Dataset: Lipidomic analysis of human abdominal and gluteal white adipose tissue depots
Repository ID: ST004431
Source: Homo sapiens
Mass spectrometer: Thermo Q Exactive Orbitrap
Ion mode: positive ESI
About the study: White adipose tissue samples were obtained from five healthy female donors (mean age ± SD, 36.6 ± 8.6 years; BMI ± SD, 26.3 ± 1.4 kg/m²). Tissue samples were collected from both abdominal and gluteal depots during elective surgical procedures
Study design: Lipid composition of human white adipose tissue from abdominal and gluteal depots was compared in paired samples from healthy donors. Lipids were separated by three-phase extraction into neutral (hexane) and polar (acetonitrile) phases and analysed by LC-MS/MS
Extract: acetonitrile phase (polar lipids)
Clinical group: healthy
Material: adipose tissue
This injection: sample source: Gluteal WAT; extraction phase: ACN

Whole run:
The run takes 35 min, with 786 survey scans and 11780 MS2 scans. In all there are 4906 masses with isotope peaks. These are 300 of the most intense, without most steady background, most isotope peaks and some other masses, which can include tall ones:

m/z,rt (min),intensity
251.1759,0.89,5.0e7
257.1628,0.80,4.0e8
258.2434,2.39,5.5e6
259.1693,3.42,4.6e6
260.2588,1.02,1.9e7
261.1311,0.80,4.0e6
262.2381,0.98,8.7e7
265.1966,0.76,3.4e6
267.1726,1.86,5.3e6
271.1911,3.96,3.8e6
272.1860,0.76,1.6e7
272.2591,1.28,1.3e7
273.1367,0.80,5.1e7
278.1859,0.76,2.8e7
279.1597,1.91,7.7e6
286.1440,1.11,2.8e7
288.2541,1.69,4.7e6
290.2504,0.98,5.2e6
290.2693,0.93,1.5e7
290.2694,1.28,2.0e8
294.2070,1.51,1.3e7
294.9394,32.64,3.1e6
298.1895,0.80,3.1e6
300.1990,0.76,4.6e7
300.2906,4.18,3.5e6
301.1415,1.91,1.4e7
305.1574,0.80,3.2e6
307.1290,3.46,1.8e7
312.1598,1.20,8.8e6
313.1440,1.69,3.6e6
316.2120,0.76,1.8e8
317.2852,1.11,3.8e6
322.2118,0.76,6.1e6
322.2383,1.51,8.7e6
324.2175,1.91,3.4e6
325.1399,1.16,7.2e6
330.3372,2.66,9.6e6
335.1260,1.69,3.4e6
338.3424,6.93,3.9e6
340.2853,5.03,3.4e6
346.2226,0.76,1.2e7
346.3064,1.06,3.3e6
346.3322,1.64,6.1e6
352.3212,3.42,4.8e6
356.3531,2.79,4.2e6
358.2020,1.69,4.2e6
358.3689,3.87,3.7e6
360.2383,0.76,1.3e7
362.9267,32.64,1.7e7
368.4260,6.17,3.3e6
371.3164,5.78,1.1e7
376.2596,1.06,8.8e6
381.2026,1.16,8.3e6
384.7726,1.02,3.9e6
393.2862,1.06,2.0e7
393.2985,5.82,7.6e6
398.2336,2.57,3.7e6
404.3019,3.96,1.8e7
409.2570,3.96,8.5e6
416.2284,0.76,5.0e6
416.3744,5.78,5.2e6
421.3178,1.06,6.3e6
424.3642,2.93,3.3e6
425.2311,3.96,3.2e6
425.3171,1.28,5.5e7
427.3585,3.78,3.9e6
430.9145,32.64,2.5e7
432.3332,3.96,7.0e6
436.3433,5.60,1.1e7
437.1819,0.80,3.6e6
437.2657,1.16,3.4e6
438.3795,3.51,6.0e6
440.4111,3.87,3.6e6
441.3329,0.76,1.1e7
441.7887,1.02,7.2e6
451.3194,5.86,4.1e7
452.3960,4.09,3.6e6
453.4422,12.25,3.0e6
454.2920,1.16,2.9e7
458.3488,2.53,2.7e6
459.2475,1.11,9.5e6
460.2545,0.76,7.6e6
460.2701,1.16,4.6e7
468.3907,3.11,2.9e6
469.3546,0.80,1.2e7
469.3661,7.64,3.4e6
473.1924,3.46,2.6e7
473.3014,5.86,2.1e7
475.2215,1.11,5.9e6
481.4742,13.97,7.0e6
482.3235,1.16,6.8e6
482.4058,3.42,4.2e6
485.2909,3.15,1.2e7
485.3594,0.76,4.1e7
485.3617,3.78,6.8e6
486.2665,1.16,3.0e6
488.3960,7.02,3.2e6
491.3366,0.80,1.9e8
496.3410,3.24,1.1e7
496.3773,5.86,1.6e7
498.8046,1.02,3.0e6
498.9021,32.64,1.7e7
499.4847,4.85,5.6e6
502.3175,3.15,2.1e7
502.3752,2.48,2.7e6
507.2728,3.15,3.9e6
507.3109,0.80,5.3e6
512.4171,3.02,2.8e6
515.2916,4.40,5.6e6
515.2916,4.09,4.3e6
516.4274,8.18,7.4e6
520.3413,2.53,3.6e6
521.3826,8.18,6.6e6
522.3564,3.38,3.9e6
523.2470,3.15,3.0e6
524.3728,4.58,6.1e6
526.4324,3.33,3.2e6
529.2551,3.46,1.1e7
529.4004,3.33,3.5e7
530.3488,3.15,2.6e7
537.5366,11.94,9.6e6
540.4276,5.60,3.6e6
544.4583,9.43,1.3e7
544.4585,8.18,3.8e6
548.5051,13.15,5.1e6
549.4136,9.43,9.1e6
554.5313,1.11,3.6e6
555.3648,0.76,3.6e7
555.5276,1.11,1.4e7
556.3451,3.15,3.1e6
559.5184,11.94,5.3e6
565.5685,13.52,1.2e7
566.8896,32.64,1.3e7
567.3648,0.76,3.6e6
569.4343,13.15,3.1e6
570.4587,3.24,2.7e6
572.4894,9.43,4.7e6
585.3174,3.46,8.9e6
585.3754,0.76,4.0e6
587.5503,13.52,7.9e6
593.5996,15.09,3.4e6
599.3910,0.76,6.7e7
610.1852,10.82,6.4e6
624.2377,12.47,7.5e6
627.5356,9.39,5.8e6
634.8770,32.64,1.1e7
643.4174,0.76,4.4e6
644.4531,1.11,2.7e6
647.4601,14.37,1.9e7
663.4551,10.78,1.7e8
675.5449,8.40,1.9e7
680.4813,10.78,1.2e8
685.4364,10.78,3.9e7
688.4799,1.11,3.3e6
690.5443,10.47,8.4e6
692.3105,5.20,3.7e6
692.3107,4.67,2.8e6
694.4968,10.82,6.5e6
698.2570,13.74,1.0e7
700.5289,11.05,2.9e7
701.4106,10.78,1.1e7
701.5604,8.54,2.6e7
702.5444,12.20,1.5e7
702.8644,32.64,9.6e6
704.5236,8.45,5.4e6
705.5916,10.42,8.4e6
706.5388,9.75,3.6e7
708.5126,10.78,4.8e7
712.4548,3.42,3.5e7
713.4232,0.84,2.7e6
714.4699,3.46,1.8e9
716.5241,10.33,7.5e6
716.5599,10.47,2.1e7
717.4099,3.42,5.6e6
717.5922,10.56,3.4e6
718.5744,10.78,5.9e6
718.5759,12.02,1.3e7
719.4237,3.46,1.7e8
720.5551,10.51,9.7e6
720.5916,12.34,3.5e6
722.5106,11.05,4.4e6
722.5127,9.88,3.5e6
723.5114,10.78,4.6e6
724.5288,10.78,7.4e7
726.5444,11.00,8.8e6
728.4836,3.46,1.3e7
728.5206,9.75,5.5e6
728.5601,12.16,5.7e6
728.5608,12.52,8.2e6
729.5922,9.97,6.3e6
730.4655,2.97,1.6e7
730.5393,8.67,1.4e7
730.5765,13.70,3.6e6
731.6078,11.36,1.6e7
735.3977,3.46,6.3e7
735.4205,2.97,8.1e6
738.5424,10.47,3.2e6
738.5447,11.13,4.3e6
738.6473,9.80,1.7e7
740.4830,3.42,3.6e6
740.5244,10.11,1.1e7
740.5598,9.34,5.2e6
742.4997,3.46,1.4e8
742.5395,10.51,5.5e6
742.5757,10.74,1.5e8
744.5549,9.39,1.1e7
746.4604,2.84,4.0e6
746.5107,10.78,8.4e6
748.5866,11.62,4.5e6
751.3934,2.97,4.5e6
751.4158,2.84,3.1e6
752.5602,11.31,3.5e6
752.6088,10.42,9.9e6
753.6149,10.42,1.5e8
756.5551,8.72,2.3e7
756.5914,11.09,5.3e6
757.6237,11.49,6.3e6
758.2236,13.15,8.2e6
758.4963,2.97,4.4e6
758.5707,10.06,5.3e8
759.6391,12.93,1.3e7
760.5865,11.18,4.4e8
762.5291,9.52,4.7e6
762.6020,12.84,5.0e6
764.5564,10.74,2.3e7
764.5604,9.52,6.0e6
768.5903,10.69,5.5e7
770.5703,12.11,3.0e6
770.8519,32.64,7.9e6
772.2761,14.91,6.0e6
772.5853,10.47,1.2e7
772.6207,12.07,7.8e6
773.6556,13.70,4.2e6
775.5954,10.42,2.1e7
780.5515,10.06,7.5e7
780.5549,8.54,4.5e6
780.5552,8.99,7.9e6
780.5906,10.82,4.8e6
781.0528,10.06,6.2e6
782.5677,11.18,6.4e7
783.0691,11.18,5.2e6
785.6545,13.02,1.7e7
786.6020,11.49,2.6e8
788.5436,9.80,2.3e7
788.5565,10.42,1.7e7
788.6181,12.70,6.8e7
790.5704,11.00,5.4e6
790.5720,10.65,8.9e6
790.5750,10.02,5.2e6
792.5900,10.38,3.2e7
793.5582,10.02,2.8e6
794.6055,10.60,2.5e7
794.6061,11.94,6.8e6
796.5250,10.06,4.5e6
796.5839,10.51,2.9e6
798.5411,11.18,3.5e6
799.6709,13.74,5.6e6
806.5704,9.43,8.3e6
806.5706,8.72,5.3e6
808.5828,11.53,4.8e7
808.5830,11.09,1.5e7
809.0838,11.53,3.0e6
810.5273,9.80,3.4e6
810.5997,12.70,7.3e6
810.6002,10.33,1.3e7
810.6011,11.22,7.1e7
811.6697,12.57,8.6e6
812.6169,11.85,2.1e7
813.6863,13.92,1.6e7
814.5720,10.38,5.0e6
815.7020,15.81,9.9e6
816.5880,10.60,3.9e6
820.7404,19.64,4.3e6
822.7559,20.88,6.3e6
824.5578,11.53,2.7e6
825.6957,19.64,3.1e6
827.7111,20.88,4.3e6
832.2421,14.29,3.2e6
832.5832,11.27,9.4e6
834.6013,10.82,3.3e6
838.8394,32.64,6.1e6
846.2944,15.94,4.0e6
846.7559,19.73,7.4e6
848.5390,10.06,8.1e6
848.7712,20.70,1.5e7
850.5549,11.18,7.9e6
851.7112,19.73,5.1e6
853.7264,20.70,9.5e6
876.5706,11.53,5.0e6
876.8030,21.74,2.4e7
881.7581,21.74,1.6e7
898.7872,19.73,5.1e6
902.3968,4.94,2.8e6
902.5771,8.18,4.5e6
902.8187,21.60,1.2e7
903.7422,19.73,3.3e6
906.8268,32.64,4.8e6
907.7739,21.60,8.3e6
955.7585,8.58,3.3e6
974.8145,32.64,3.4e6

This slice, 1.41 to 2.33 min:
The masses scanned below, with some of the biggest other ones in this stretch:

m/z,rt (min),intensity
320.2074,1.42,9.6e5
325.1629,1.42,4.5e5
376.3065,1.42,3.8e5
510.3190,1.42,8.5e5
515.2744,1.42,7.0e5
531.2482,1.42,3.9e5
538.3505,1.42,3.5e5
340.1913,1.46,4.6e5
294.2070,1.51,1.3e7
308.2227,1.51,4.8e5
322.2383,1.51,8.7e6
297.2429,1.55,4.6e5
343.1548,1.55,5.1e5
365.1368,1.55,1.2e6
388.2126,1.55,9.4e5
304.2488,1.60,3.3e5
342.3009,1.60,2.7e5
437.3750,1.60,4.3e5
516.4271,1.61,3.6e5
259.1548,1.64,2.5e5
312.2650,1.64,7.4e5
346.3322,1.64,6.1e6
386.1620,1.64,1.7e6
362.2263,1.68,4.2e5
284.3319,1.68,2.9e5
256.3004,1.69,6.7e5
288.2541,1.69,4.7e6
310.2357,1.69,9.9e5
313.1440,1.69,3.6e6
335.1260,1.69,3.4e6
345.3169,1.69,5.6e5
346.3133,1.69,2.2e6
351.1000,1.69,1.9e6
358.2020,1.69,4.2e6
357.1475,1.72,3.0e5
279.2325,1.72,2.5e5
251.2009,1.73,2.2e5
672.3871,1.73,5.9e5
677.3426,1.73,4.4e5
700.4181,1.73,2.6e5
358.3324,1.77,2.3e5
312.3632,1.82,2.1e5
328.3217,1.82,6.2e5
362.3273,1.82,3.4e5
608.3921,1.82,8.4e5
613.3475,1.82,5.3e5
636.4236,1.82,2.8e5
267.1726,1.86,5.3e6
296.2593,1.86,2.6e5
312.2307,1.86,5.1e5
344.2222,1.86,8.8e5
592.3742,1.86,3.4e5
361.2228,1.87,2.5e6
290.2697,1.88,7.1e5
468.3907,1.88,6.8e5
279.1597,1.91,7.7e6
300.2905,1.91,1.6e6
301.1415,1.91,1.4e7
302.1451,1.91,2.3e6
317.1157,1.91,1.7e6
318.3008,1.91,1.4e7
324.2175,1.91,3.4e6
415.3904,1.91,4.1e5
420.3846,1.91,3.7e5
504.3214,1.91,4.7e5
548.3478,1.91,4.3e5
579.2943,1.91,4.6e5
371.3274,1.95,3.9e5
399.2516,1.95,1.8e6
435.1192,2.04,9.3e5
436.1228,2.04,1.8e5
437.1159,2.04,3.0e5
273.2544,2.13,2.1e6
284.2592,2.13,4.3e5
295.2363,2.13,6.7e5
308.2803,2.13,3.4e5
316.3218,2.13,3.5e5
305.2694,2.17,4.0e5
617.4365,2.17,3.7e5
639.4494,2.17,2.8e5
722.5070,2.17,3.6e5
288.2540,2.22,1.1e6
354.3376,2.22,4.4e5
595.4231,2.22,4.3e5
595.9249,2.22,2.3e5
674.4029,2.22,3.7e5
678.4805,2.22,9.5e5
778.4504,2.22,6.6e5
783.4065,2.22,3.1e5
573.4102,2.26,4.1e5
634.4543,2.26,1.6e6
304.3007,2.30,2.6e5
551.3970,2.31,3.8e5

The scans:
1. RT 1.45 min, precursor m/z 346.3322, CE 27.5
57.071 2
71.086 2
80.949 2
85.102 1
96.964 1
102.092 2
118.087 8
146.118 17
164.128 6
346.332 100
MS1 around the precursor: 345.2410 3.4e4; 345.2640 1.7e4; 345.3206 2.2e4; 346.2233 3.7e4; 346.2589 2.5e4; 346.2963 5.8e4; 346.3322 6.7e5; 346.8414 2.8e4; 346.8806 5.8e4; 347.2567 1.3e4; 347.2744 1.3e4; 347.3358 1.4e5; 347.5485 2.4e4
C20H44NO3+; most likely C20H43NO3 as [M+H]+. No structure assigned.
Peak formulas, by exact mass:
m/z 57.071 C4H9+
m/z 71.086 C5H11+
m/z 85.102 C6H13+
m/z 102.092 C5H12NO+
m/z 118.087 C5H12NO2+
m/z 146.118 C7H16NO2+
m/z 164.128 C7H18NO3+
m/z 346.332 precursor
Ranked candidates for C20H43NO3 [M+H]+:
CC(C)CCCCCCCCCCOCCCN(CCO)CCO 0.07
CCCCCCCCCCCCCOCCCN(CCO)CCO (in silico) 0.04
other 0.89

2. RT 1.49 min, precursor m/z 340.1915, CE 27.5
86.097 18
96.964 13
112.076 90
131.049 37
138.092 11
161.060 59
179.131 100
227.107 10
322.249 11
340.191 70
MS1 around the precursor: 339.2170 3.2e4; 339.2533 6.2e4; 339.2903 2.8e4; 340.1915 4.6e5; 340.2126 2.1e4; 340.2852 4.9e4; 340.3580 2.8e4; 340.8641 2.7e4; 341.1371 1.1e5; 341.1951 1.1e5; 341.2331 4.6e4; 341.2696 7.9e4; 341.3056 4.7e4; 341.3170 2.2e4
Composition C21H26NO3+; not identified further. Class: Benzodioxoles.
Peak formulas, by exact mass:
m/z 86.097 C5H12N+
m/z 112.076 C6H10NO+
m/z 131.049 C9H7O+
m/z 138.092 C8H12NO+
m/z 161.060 C10H9O2+
m/z 179.131 C11H17NO+•
m/z 227.107 C15H15O2+
m/z 340.191 precursor

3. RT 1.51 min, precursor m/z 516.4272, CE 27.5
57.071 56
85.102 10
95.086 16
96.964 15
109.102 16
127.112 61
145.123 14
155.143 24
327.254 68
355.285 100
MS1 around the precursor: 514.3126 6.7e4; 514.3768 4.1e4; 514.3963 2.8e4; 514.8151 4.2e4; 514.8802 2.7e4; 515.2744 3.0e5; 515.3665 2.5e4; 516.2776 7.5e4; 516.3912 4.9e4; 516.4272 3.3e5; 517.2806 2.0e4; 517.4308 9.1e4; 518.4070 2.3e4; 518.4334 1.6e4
C29H58NO6+; most likely C29H54O6 as [M+NH4]+. No structure assigned. Class: Glycerolipids.
Peak formulas, by exact mass:
m/z 57.071 C4H9+
m/z 85.102 C6H13+
m/z 95.086 C7H11+
m/z 109.102 C8H13+
m/z 127.112 C8H15O+
m/z 145.123 C8H17O2+
m/z 155.143 C10H19O+
m/z 327.254 C19H35O4+
m/z 355.285 C21H39O4+

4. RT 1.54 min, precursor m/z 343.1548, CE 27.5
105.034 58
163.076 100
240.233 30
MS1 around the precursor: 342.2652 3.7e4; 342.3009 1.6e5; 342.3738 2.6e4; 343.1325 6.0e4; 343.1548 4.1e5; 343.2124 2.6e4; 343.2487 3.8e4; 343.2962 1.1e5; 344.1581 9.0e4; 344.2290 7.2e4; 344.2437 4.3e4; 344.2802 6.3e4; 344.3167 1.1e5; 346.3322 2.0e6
Composition C20H23O5+; not identified further.
Peak formulas, by exact mass:
m/z 105.034 C7H5O+
m/z 163.076 C10H11O2+

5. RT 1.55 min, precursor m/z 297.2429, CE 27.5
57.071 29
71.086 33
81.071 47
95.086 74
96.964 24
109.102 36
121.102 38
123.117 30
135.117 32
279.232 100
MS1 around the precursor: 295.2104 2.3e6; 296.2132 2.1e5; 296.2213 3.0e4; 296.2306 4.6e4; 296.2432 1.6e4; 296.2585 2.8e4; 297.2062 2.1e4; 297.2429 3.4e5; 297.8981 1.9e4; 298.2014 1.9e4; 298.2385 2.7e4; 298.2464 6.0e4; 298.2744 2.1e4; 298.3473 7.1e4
Composition C18H33O3+; not identified further.
Peak formulas, by exact mass:
m/z 57.071 C4H9+
m/z 71.086 C5H11+
m/z 81.071 C6H9+
m/z 95.086 C7H11+
m/z 109.102 C8H13+
m/z 121.102 C9H13+
m/z 123.117 C9H15+
m/z 135.117 C10H15+
m/z 279.232 C18H31O2+

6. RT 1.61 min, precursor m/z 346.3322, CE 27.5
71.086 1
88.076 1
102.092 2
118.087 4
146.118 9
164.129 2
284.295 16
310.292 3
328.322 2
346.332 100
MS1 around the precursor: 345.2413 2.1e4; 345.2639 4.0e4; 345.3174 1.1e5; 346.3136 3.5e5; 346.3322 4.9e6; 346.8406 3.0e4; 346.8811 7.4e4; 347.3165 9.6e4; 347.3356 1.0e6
C20H44NO3+; most likely C20H43NO3 as [M+H]+. No structure assigned. Class: Organonitrogen compounds.
Peak formulas, by exact mass:
m/z 71.086 C5H11+
m/z 88.076 C4H10NO+
m/z 102.092 C5H12NO+
m/z 118.087 C5H12NO2+
m/z 146.118 C7H16NO2+
m/z 164.129 C7H18NO3+
m/z 284.295 C18H38NO+
m/z 328.322 C20H42NO2+
m/z 346.332 precursor
Ranked candidates for C20H43NO3 [M+H]+:
CCCCCCCCCCCCCOCCCN(CCO)CCO (in silico) 0.12
CC(C)CCCCCCCCCCOCCCN(CCO)CCO 0.09
other 0.79

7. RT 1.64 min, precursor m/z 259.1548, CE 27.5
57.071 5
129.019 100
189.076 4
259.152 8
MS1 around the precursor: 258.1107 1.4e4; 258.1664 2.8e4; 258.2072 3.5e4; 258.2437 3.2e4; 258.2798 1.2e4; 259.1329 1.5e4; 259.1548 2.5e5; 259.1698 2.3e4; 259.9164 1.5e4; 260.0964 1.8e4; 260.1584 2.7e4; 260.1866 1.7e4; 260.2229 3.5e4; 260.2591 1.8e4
C13H23O5+; most likely C13H22O5 as [M+H]+. No structure assigned. Class: Keto acids and derivatives.
Peak formulas, by exact mass:
m/z 57.071 C4H9+
m/z 129.019 C5H5O4+
m/z 189.076 C8H13O5+
m/z 259.152 precursor
Ranked candidates for C13H22O5 [M+H]+:
bis(2-methylpropyl) 3-oxopentanedioate, CC(C)COC(=O)CC(=O)CC(=O)OCC(C)C 0.09
dibutyl 3-oxopentanedioate, CCCCOC(=O)CC(=O)CC(=O)OCCCC 0.08
dibutyl 2-acetylpropanedioate, CCCCOC(=O)C(C(C)=O)C(=O)OCCCC 0.06
bis(2-methylpropyl) 2-acetylpropanedioate, CC(=O)C(C(=O)OCC(C)C)C(=O)OCC(C)C 0.05
other 0.72

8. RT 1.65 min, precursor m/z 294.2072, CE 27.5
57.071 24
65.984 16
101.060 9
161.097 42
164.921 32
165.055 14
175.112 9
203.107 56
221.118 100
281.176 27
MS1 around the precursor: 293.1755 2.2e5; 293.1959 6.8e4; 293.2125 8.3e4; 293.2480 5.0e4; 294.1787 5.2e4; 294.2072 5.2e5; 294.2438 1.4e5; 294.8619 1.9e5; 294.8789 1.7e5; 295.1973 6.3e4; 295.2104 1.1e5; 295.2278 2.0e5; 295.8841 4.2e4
Composition C17H28NO3+; not identified further.
Peak formulas, by exact mass:
m/z 57.071 C4H9+
m/z 101.060 C5H9O2+
m/z 161.097 C11H13O+
m/z 165.055 C9H9O3+
m/z 175.112 C12H15O+
m/z 221.118 C13H17O3+

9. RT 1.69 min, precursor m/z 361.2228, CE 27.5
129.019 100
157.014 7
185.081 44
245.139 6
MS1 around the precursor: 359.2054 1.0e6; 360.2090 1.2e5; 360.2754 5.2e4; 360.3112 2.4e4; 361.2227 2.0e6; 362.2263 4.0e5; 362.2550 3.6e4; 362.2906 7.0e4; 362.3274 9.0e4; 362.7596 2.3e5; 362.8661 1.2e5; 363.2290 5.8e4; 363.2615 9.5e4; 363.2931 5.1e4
Putatively Tributyl citrate (C18H32O7, [M+H]+): CCCCOC(=O)CC(O)(CC(=O)OCCCC)C(=O)OCCCC. Belongs to Carboxylic acids and derivatives.
Peak formulas, by exact mass:
m/z 129.019 C5H5O4+
m/z 157.014 C6H5O5+
m/z 185.081 C9H13O4+

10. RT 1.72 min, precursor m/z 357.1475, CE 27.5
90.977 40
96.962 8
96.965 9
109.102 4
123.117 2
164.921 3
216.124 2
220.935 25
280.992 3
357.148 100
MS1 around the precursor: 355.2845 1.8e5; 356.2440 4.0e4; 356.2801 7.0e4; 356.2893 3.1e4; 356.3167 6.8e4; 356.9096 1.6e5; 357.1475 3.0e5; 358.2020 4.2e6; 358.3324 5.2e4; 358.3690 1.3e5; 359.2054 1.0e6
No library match. Formula: undetermined. Small ions: 123.117 C9H15+, 109.102 C8H13+.

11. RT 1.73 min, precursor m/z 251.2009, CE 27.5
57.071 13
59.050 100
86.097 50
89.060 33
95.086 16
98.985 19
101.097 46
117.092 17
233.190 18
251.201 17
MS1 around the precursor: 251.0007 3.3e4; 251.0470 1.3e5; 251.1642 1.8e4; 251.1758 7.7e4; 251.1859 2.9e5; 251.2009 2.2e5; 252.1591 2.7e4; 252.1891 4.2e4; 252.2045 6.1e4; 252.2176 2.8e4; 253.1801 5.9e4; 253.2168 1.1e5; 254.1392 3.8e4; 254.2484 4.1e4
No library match. Formula: undetermined. Small ions: 117.092 C6H13O2+, 101.097 C6H13O+, 95.086 C7H11+, 89.060 C4H9O2+, 86.097 C5H12N+. Commonly read as 89.060 (polyethylene glycol unit), 86.097 (leucine or isoleucine immonium), though other structures fit. The spectrum may be mixed.

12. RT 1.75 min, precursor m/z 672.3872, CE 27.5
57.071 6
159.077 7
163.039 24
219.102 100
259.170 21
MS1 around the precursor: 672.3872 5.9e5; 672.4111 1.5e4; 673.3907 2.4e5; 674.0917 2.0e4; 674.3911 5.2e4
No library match. Formula candidates: C36H54N3O9+, score 0.43. Small ions: 159.077 C6H11N2O3+.

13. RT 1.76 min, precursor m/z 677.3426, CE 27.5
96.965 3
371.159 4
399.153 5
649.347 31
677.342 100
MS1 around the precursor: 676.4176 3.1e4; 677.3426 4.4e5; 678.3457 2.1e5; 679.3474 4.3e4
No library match. Formula candidates: C36H50N2NaO9+, score 0.32.

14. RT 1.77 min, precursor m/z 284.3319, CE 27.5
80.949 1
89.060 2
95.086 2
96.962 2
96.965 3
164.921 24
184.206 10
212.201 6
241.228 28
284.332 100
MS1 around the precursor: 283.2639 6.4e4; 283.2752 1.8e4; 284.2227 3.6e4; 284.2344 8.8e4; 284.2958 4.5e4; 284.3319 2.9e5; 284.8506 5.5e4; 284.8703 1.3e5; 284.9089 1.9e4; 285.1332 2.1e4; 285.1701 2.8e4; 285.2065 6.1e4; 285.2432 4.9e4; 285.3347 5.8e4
Composition C19H42N+; not identified further.

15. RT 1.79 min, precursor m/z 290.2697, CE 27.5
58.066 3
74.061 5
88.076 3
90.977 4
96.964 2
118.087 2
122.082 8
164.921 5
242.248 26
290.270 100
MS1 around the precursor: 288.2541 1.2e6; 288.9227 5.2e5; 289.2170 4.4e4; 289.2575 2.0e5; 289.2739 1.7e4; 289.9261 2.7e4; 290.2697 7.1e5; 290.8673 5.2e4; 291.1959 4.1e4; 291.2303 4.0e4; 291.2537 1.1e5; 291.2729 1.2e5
C16H36NO3+; most likely C16H35NO3 as [M+H]+. No structure assigned. Class: Organonitrogen compounds.
Peak formulas, by exact mass:
m/z 58.066 C3H8N+
m/z 74.061 C3H8NO+
m/z 88.076 C4H10NO+
m/z 118.087 C5H12NO2+
m/z 122.082 C4H12NO3+
m/z 242.248 C15H32NO+
m/z 290.270 precursor
Ranked candidates for C16H35NO3 [M+H]+:
N,N-bis(2-hydroxyethyl)dodecan-1-amine oxide, CCCCCCCCCCCC[N+]([O-])(CCO)CCO 0.49
other 0.51

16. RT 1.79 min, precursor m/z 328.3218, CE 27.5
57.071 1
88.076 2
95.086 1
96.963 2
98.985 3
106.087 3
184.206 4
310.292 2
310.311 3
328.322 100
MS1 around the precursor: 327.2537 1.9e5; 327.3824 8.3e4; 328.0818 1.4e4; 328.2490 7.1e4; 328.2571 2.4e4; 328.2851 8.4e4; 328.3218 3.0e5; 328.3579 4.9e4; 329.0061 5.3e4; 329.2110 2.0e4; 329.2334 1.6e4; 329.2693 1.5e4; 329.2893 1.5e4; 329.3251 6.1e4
Composition C20H42NO2+; not identified further.
Peak formulas, by exact mass:
m/z 57.071 C4H9+
m/z 95.086 C7H11+
m/z 184.206 C12H26N+
m/z 310.311 C20H40NO+
m/z 328.322 precursor

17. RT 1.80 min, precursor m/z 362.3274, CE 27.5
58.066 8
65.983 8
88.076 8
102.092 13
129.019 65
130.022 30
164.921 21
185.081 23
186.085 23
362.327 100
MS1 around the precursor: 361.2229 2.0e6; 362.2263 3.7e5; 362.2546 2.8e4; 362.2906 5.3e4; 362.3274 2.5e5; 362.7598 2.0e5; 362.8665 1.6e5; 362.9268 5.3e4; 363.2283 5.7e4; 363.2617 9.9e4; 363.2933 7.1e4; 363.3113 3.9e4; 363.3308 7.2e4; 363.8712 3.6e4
Best ion formula, uncertain: C20H44NO4+. The spectrum may be mixed.

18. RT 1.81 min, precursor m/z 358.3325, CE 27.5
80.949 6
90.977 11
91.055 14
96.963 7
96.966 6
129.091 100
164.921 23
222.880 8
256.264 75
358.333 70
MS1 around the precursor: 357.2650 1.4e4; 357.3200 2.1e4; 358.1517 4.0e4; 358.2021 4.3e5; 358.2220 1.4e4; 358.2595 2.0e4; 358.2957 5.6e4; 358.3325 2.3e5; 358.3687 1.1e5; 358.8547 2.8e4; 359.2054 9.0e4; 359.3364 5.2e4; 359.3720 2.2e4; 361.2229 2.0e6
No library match. Formula candidates: C21H44NO3+, score 0.79. Assuming C21H44NO3+: assigned ions: 256.264 C16H34NO+, 129.091 C7H13O2+, 91.055 C7H7+. The spectrum may be mixed.

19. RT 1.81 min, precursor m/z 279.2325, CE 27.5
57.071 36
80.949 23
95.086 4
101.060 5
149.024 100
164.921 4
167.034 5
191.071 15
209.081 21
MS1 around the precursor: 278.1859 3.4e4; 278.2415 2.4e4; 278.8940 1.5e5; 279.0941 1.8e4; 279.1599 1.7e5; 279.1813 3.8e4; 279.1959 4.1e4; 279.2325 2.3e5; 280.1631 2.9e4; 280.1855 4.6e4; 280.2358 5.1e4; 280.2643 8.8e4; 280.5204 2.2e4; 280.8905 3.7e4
Composition C18H31O2+; not identified further. A better scan would help confirm this. Some main peaks are unassigned, so the spectrum may be mixed. The spectrum may be mixed.

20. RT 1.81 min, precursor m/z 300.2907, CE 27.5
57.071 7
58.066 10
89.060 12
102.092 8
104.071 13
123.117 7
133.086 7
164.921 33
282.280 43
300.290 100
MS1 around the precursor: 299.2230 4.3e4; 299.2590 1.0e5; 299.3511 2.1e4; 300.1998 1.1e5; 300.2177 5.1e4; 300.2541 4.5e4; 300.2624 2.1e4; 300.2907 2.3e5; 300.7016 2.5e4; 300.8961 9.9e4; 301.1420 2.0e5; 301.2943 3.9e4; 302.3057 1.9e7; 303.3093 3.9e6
Composition C18H38NO2+; not identified further.
Peak formulas, by exact mass:
m/z 57.071 C4H9+
m/z 58.066 C3H8N+
m/z 102.092 C5H12NO+
m/z 104.071 C4H10NO2+
m/z 123.117 C9H15+
m/z 282.280 C18H36NO+
m/z 300.290 precursor

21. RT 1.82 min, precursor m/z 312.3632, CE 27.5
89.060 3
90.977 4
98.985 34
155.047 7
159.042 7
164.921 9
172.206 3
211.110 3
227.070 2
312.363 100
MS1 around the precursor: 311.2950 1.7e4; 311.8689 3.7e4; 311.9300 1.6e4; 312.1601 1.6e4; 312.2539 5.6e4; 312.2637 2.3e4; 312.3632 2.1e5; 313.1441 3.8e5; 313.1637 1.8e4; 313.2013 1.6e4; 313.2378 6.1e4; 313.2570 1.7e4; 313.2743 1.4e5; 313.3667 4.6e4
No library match. Formula: undetermined. Small ions: 172.206 C11H26N+, 89.060 C4H9O2+. The spectrum may be mixed.

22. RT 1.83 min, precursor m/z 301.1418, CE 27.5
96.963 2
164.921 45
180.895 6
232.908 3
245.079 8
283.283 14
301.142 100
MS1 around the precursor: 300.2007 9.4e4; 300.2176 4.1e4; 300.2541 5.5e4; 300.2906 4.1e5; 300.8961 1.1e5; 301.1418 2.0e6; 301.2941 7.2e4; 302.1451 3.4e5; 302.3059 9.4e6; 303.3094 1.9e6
Composition C16H22NaO4+; not identified further. Another ion of the same compound would help confirm this.

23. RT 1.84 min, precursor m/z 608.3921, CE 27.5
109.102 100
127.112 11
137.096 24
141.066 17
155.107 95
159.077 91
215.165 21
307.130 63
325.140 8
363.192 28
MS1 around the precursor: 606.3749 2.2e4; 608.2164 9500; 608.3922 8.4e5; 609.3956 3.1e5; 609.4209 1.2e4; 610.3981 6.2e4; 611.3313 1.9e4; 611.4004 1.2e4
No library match. Formula candidates: C32H54N3O8+, score 0.84. Assuming C32H54N3O8+: peaks explained: 363.192 C19H27N2O5+, 325.140 C15H21N2O6+, 307.130 C15H19N2O5+, 215.165 C12H23O3+, 159.077 C6H11N2O3+, 155.107 C9H15O2+, 141.066 C6H9N2O2+, 137.096 C9H13O+, 127.112 C8H15O+, 109.102 C8H13+.

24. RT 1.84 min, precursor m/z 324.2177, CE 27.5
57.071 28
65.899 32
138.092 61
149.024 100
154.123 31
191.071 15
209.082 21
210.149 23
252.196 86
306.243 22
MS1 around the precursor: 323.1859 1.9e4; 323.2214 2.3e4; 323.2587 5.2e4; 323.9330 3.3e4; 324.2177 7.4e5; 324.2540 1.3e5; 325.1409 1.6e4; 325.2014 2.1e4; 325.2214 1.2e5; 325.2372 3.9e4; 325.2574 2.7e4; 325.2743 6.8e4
Best ion formula, uncertain: C18H30NO4+. Class: Benzene and substituted derivatives.
Peak formulas, by exact mass:
m/z 57.071 C4H9+
m/z 149.024 C8H5O3+
m/z 154.123 C9H16NO+
m/z 209.082 C11H13O4+
m/z 210.149 C12H20NO2+
m/z 252.196 C15H26NO2+

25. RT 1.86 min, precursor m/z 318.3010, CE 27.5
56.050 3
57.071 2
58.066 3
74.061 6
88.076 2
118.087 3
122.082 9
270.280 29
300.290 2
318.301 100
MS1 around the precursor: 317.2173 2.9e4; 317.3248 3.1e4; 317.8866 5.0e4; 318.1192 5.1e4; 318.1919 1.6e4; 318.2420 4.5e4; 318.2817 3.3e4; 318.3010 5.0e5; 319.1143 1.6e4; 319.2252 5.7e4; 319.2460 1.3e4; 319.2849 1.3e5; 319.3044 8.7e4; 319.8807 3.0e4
Tentatively N,N-bis(2-hydroxyethyl)tetradecan-1-amine oxide, CCCCCCCCCCCCCC[N+]([O-])(CCO)CCO or a related isomer (C18H39NO3, [M+H]+). Class: Organonitrogen compounds.
Peak formulas, by exact mass:
m/z 56.050 C3H6N+
m/z 57.071 C4H9+
m/z 58.066 C3H8N+
m/z 74.061 C3H8NO+
m/z 88.076 C4H10NO+
m/z 118.087 C5H12NO2+
m/z 122.082 C4H12NO3+
m/z 270.280 C17H36NO+
m/z 300.290 C18H38NO2+
m/z 318.301 precursor

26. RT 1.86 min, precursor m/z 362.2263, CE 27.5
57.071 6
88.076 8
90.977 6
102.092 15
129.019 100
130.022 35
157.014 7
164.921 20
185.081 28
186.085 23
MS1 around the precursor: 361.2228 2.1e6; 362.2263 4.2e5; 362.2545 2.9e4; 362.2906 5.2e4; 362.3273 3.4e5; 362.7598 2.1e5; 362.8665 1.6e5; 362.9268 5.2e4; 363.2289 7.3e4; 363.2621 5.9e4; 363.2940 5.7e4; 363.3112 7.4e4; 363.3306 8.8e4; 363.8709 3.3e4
[M+H]+ of C18H32O7, probably Tributyl citrate, CCCCOC(=O)CC(O)(CC(=O)OCCCC)C(=O)OCCCC. The selected precursor is its M+1 isotope peak.

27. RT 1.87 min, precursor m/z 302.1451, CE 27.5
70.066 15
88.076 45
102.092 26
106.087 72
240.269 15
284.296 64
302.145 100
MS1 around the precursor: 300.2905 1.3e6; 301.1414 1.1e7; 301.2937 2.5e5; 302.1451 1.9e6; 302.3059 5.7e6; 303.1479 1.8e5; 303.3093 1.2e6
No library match. Formula: undetermined. Small ions: 106.087 C4H12NO2+, 102.092 C5H12NO+, 88.076 C4H10NO+, 70.066 C4H8N+. Commonly read as 70.066 (proline immonium), though other structures fit. The spectrum may be mixed.

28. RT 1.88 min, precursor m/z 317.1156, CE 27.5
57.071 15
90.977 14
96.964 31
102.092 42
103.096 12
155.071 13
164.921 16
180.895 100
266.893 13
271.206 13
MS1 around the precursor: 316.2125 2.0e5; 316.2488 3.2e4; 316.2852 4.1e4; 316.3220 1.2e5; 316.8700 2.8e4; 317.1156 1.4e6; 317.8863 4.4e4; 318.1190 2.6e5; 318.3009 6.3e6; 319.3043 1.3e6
Elutes with scan 22, and the two masses fit one molecule, C16H22O4, as [M+Na]+ there and [M+K]+ here. That would make the ion C16H22KO4+.

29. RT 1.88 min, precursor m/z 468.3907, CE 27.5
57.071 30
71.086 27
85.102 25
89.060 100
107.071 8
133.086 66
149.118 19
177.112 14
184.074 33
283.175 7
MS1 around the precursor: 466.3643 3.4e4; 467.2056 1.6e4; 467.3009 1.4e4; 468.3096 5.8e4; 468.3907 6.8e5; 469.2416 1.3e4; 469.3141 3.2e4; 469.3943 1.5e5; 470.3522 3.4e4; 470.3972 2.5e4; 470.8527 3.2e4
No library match. Formula: undetermined. Small ions: 149.118 C7H17O3+, 133.086 C6H13O3+, 107.071 C4H11O3+, 89.060 C4H9O2+, 85.102 C6H13+. Commonly read as 133.086 (polyethylene glycol unit), 89.060 (polyethylene glycol unit), though other structures fit.

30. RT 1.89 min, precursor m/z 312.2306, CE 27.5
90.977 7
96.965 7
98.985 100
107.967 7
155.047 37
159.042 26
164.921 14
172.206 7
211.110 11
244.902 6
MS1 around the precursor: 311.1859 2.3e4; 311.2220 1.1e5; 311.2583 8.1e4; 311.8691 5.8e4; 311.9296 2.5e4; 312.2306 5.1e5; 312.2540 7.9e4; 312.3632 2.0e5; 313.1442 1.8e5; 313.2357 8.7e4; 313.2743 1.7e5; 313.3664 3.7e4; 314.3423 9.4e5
Best ion formula, uncertain: C14H35NO4P+. Class: Organic phosphoric acids and derivatives. A better scan would help confirm this.
Peak formulas, by exact mass:
m/z 98.985 H4O4P+
m/z 155.047 C4H12O4P+
m/z 172.206 C11H26N+
m/z 211.110 C8H20O4P+

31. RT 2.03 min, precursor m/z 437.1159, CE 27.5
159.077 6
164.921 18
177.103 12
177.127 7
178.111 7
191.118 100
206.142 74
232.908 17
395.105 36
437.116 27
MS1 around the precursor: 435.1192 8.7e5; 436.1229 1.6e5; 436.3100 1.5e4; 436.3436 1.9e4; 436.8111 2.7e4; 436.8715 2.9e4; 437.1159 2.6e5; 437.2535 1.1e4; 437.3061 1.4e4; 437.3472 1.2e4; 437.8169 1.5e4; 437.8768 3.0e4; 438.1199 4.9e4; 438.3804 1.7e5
[M+H]+ of C18H19ClN6O5; best candidate, uncertain: CCN(CC)c1ccc(N=Nc2c(Cl)cc([N+](=O)[O-])cc2[N+](=O)[O-])c(NC(C)=O)c1. Class: Benzene and substituted derivatives. The selected precursor is its M+2 isotope peak.

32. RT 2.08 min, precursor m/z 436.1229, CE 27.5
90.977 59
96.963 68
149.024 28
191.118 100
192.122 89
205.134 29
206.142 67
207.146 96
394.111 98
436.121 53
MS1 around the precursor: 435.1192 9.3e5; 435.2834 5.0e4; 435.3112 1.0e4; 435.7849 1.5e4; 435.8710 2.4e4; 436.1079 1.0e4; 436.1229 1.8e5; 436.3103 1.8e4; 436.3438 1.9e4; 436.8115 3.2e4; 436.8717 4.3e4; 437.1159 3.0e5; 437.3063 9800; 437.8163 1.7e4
Best ion formula, uncertain: C18H20ClN6O5+. The selected precursor is its M+1 isotope peak.

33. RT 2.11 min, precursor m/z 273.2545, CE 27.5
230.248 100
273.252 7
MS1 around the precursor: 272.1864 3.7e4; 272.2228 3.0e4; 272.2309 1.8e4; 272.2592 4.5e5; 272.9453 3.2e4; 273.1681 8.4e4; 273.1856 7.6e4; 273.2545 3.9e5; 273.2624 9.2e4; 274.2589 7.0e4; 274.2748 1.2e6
Composition C15H33N2O2+; not identified further.
Peak formulas, by exact mass:
m/z 230.248 C14H32NO+
m/z 273.252 precursor

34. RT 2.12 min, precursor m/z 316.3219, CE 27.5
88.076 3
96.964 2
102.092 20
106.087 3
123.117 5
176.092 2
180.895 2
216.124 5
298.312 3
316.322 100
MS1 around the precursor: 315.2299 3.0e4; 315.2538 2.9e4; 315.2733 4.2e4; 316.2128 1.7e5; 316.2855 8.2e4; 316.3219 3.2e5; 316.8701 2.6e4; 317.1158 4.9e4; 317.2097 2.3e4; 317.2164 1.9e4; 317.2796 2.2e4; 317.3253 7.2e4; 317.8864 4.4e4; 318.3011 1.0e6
Composition C19H42NO2+; not identified further.
Peak formulas, by exact mass:
m/z 123.117 C9H15+
m/z 298.312 C19H40NO+
m/z 316.322 precursor

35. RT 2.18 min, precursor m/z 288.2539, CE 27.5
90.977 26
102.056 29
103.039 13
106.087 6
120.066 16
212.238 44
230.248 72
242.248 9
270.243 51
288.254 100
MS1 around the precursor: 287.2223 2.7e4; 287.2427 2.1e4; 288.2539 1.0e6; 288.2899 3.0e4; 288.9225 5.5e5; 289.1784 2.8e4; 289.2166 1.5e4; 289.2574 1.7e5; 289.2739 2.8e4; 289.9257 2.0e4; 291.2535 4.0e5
C16H34NO3+; most likely C16H33NO3 as [M+H]+. No structure assigned.
Peak formulas, by exact mass:
m/z 102.056 C4H8NO2+
m/z 103.039 C4H7O3+
m/z 106.087 C4H12NO2+
m/z 120.066 C4H10NO3+
m/z 212.238 C14H30N+
m/z 230.248 C14H32NO+
m/z 242.248 C15H32NO+
m/z 270.243 C16H32NO2+
m/z 288.254 precursor

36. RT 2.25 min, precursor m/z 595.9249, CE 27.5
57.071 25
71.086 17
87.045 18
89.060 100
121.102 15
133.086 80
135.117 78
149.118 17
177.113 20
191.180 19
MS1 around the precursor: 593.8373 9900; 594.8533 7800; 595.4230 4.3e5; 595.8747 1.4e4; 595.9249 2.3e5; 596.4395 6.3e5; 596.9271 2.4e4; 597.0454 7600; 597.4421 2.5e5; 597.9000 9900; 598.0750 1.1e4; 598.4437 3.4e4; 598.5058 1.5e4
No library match. Formula: undetermined. Small ions: 149.118 C7H17O3+, 135.117 C10H15+, 133.086 C6H13O3+, 121.102 C9H13+, 89.060 C4H9O2+, 87.045 C4H7O2+. Commonly read as 133.086 (polyethylene glycol unit), 89.060 (polyethylene glycol unit), though other structures fit.

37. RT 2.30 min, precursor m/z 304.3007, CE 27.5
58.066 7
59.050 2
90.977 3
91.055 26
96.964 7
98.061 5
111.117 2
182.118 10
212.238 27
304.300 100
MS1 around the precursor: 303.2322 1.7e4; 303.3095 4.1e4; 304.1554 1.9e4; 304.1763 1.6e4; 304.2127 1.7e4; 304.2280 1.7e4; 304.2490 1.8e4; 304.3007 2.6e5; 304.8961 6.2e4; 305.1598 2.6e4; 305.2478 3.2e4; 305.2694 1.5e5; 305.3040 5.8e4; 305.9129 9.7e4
Tentatively Benzododecinium, CCCCCCCCCCCC[N+](C)(C)Cc1ccccc1 or a related isomer (C21H38N, [M]+). This spectrum alone may not be enough to confirm it.
Peak formulas, by exact mass:
m/z 58.066 C3H8N+
m/z 91.055 C7H7+
m/z 111.117 C8H15+
m/z 212.238 C14H30N+
m/z 304.300 precursor

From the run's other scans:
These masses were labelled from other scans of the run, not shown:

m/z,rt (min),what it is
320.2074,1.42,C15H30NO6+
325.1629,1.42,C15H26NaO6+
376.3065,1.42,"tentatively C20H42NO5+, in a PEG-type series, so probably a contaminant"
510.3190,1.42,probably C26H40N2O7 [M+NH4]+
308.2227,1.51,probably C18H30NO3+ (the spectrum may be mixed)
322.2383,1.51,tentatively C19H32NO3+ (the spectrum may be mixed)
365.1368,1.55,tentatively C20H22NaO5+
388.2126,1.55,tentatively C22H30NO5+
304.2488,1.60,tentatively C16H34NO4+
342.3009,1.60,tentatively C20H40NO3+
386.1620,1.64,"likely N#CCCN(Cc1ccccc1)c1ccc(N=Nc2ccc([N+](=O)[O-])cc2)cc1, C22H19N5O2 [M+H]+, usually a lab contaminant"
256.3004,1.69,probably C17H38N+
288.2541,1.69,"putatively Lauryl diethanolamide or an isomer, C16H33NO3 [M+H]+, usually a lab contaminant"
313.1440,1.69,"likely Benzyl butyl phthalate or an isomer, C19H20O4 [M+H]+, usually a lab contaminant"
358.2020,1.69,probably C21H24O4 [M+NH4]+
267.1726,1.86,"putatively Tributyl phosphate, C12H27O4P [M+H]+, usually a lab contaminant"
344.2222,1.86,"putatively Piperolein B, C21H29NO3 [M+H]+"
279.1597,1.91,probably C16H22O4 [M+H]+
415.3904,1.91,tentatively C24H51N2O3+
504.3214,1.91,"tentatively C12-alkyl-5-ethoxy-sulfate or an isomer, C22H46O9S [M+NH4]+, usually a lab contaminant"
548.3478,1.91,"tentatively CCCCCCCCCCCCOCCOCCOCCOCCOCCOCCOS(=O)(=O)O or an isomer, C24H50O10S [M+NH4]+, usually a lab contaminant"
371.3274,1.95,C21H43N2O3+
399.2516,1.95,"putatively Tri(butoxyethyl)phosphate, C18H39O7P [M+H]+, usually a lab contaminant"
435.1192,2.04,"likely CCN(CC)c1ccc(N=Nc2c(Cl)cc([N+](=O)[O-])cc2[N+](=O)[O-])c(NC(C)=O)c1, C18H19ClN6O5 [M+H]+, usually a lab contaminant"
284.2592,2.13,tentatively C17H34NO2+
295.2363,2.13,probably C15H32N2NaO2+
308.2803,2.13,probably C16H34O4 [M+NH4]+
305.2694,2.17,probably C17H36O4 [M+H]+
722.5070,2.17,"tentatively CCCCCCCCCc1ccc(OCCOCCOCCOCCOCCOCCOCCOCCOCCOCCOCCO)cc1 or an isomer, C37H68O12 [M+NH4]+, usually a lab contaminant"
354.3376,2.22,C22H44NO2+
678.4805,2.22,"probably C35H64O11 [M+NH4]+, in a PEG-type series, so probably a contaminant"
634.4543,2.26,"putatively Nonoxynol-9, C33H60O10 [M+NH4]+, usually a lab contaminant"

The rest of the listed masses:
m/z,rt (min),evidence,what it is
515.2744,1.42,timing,probably [M+Na]+ of the molecule that gives 510.3190 (C26H40N2O7)
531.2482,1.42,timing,probably [M+K]+ of the molecule that gives 510.3190 (C26H40N2O7)
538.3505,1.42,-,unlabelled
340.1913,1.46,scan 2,C21H26NO3+
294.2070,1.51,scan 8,C17H28NO3+
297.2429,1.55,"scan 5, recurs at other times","C18H33O3+ (perhaps background, or a peak's tail)"
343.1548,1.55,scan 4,C20H23O5+
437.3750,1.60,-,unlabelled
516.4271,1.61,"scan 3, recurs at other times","probably C29H54O6 [M+NH4]+ (perhaps background, or a peak's tail)"
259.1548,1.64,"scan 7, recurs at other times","probably C13H22O5 [M+H]+ (perhaps background, or a peak's tail)"
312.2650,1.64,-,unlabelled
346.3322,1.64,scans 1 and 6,probably C20H43NO3 [M+H]+
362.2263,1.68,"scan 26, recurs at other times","perhaps an isotope peak of C18H33O7+ (perhaps background, or a peak's tail)"
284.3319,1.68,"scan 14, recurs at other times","probably C19H42N+ (perhaps background, or a peak's tail)"
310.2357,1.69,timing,"probably [M+Na]+ of the molecule that gives 288.2541 (putatively Lauryl diethanolamide or an isomer), usually a lab contaminant"
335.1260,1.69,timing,"probably [M+Na]+ of the molecule that gives 313.1440 (likely Benzyl butyl phthalate or an isomer), usually a lab contaminant"
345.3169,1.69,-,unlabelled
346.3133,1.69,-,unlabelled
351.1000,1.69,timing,"probably [M+K]+ of the molecule that gives 313.1440 (likely Benzyl butyl phthalate or an isomer), usually a lab contaminant"
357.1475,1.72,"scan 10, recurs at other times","unlabelled (perhaps background, or a peak's tail)"
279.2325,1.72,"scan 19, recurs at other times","probably C18H31O2+ (the spectrum may be mixed) (perhaps background, or a peak's tail)"
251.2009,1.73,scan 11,unlabelled
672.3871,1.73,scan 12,unlabelled
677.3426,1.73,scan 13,unlabelled
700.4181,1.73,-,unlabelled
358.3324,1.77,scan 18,unlabelled
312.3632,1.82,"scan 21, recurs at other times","unlabelled (perhaps background, or a peak's tail)"
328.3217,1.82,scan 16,C20H42NO2+
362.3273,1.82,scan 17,tentatively C20H44NO4+ (the spectrum may be mixed)
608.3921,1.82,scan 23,unlabelled
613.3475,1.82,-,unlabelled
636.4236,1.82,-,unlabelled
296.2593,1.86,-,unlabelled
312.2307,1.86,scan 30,tentatively C14H35NO4P+
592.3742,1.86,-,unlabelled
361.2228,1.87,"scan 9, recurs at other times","putatively Tributyl citrate, C18H32O7 [M+H]+, usually a lab contaminant (perhaps background, or a peak's tail)"
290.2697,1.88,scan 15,probably C16H35NO3 [M+H]+
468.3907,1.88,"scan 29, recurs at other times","unlabelled (perhaps background, or a peak's tail)"
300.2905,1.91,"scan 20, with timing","probably [M+H-H2O]+ of the molecule that gives 318.3008 (C18H39NO3), usually a lab contaminant"
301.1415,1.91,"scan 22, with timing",probably [M+Na]+ of the molecule that gives 279.1597 (C16H22O4)
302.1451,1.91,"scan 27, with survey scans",probably an isotope peak of 301.1415
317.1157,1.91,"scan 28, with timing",probably [M+K]+ of the molecule that gives 279.1597 (C16H22O4)
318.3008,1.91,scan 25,"tentatively N,N-bis(2-hydroxyethyl)tetradecan-1-amine oxide or an isomer, C18H39NO3 [M+H]+, usually a lab contaminant"
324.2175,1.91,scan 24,tentatively C18H30NO4+
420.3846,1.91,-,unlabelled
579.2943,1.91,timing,probably [2M+Na]+ of the molecule that gives 279.1597 (C16H22O4)
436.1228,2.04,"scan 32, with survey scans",probably an isotope peak of 435.1192
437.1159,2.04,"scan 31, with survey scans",probably an isotope peak of 435.1192
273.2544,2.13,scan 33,C15H33N2O2+
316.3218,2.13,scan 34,C19H42NO2+
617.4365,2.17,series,"probably a PEG-type polymer or detergent, one of a series with steps of C2H4O"
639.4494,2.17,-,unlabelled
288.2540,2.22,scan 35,probably C16H33NO3 [M+H]+
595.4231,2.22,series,"probably a PEG-type polymer or detergent, one of a series with steps of C2H4O"
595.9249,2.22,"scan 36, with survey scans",probably an isotope peak of 595.4231
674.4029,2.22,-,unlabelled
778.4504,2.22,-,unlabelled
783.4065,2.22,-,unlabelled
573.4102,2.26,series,"probably a PEG-type polymer or detergent, one of a series with steps of C2H4O"
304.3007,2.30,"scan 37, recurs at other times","tentatively Benzododecinium or an isomer, C21H38N [M]+, usually a lab contaminant (perhaps background, or a peak's tail)"
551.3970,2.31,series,"probably a PEG-type polymer or detergent, one of a series with steps of C2H4O"

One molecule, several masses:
- At 1.42 min, 3 masses probably come from one molecule, C26H40N2O7: 510.3190 [M+NH4]+, 515.2744 [M+Na]+ and 531.2482 [M+K]+.
- At 1.69 min, 2 masses probably come from one molecule, putatively Lauryl diethanolamide or an isomer (C16H33NO3), usually a lab contaminant: 288.2541 [M+H]+ and 310.2357 [M+Na]+.
- At 1.69 min, 3 masses probably come from one molecule, likely Benzyl butyl phthalate or an isomer (C19H20O4), usually a lab contaminant: 313.1440 [M+H]+, 335.1260 [M+Na]+ and 351.1000 [M+K]+.
- At 1.91 min, 2 masses probably come from one molecule, tentatively N,N-bis(2-hydroxyethyl)tetradecan-1-amine oxide or an isomer (C18H39NO3), usually a lab contaminant: 318.3008 [M+H]+ and 300.2905 [M+H-H2O]+.
- At 1.91 min, 4 masses probably come from one molecule, C16H22O4: 279.1597 [M+H]+, 301.1415 [M+Na]+, 317.1157 [M+K]+ and 579.2943 [2M+Na]+.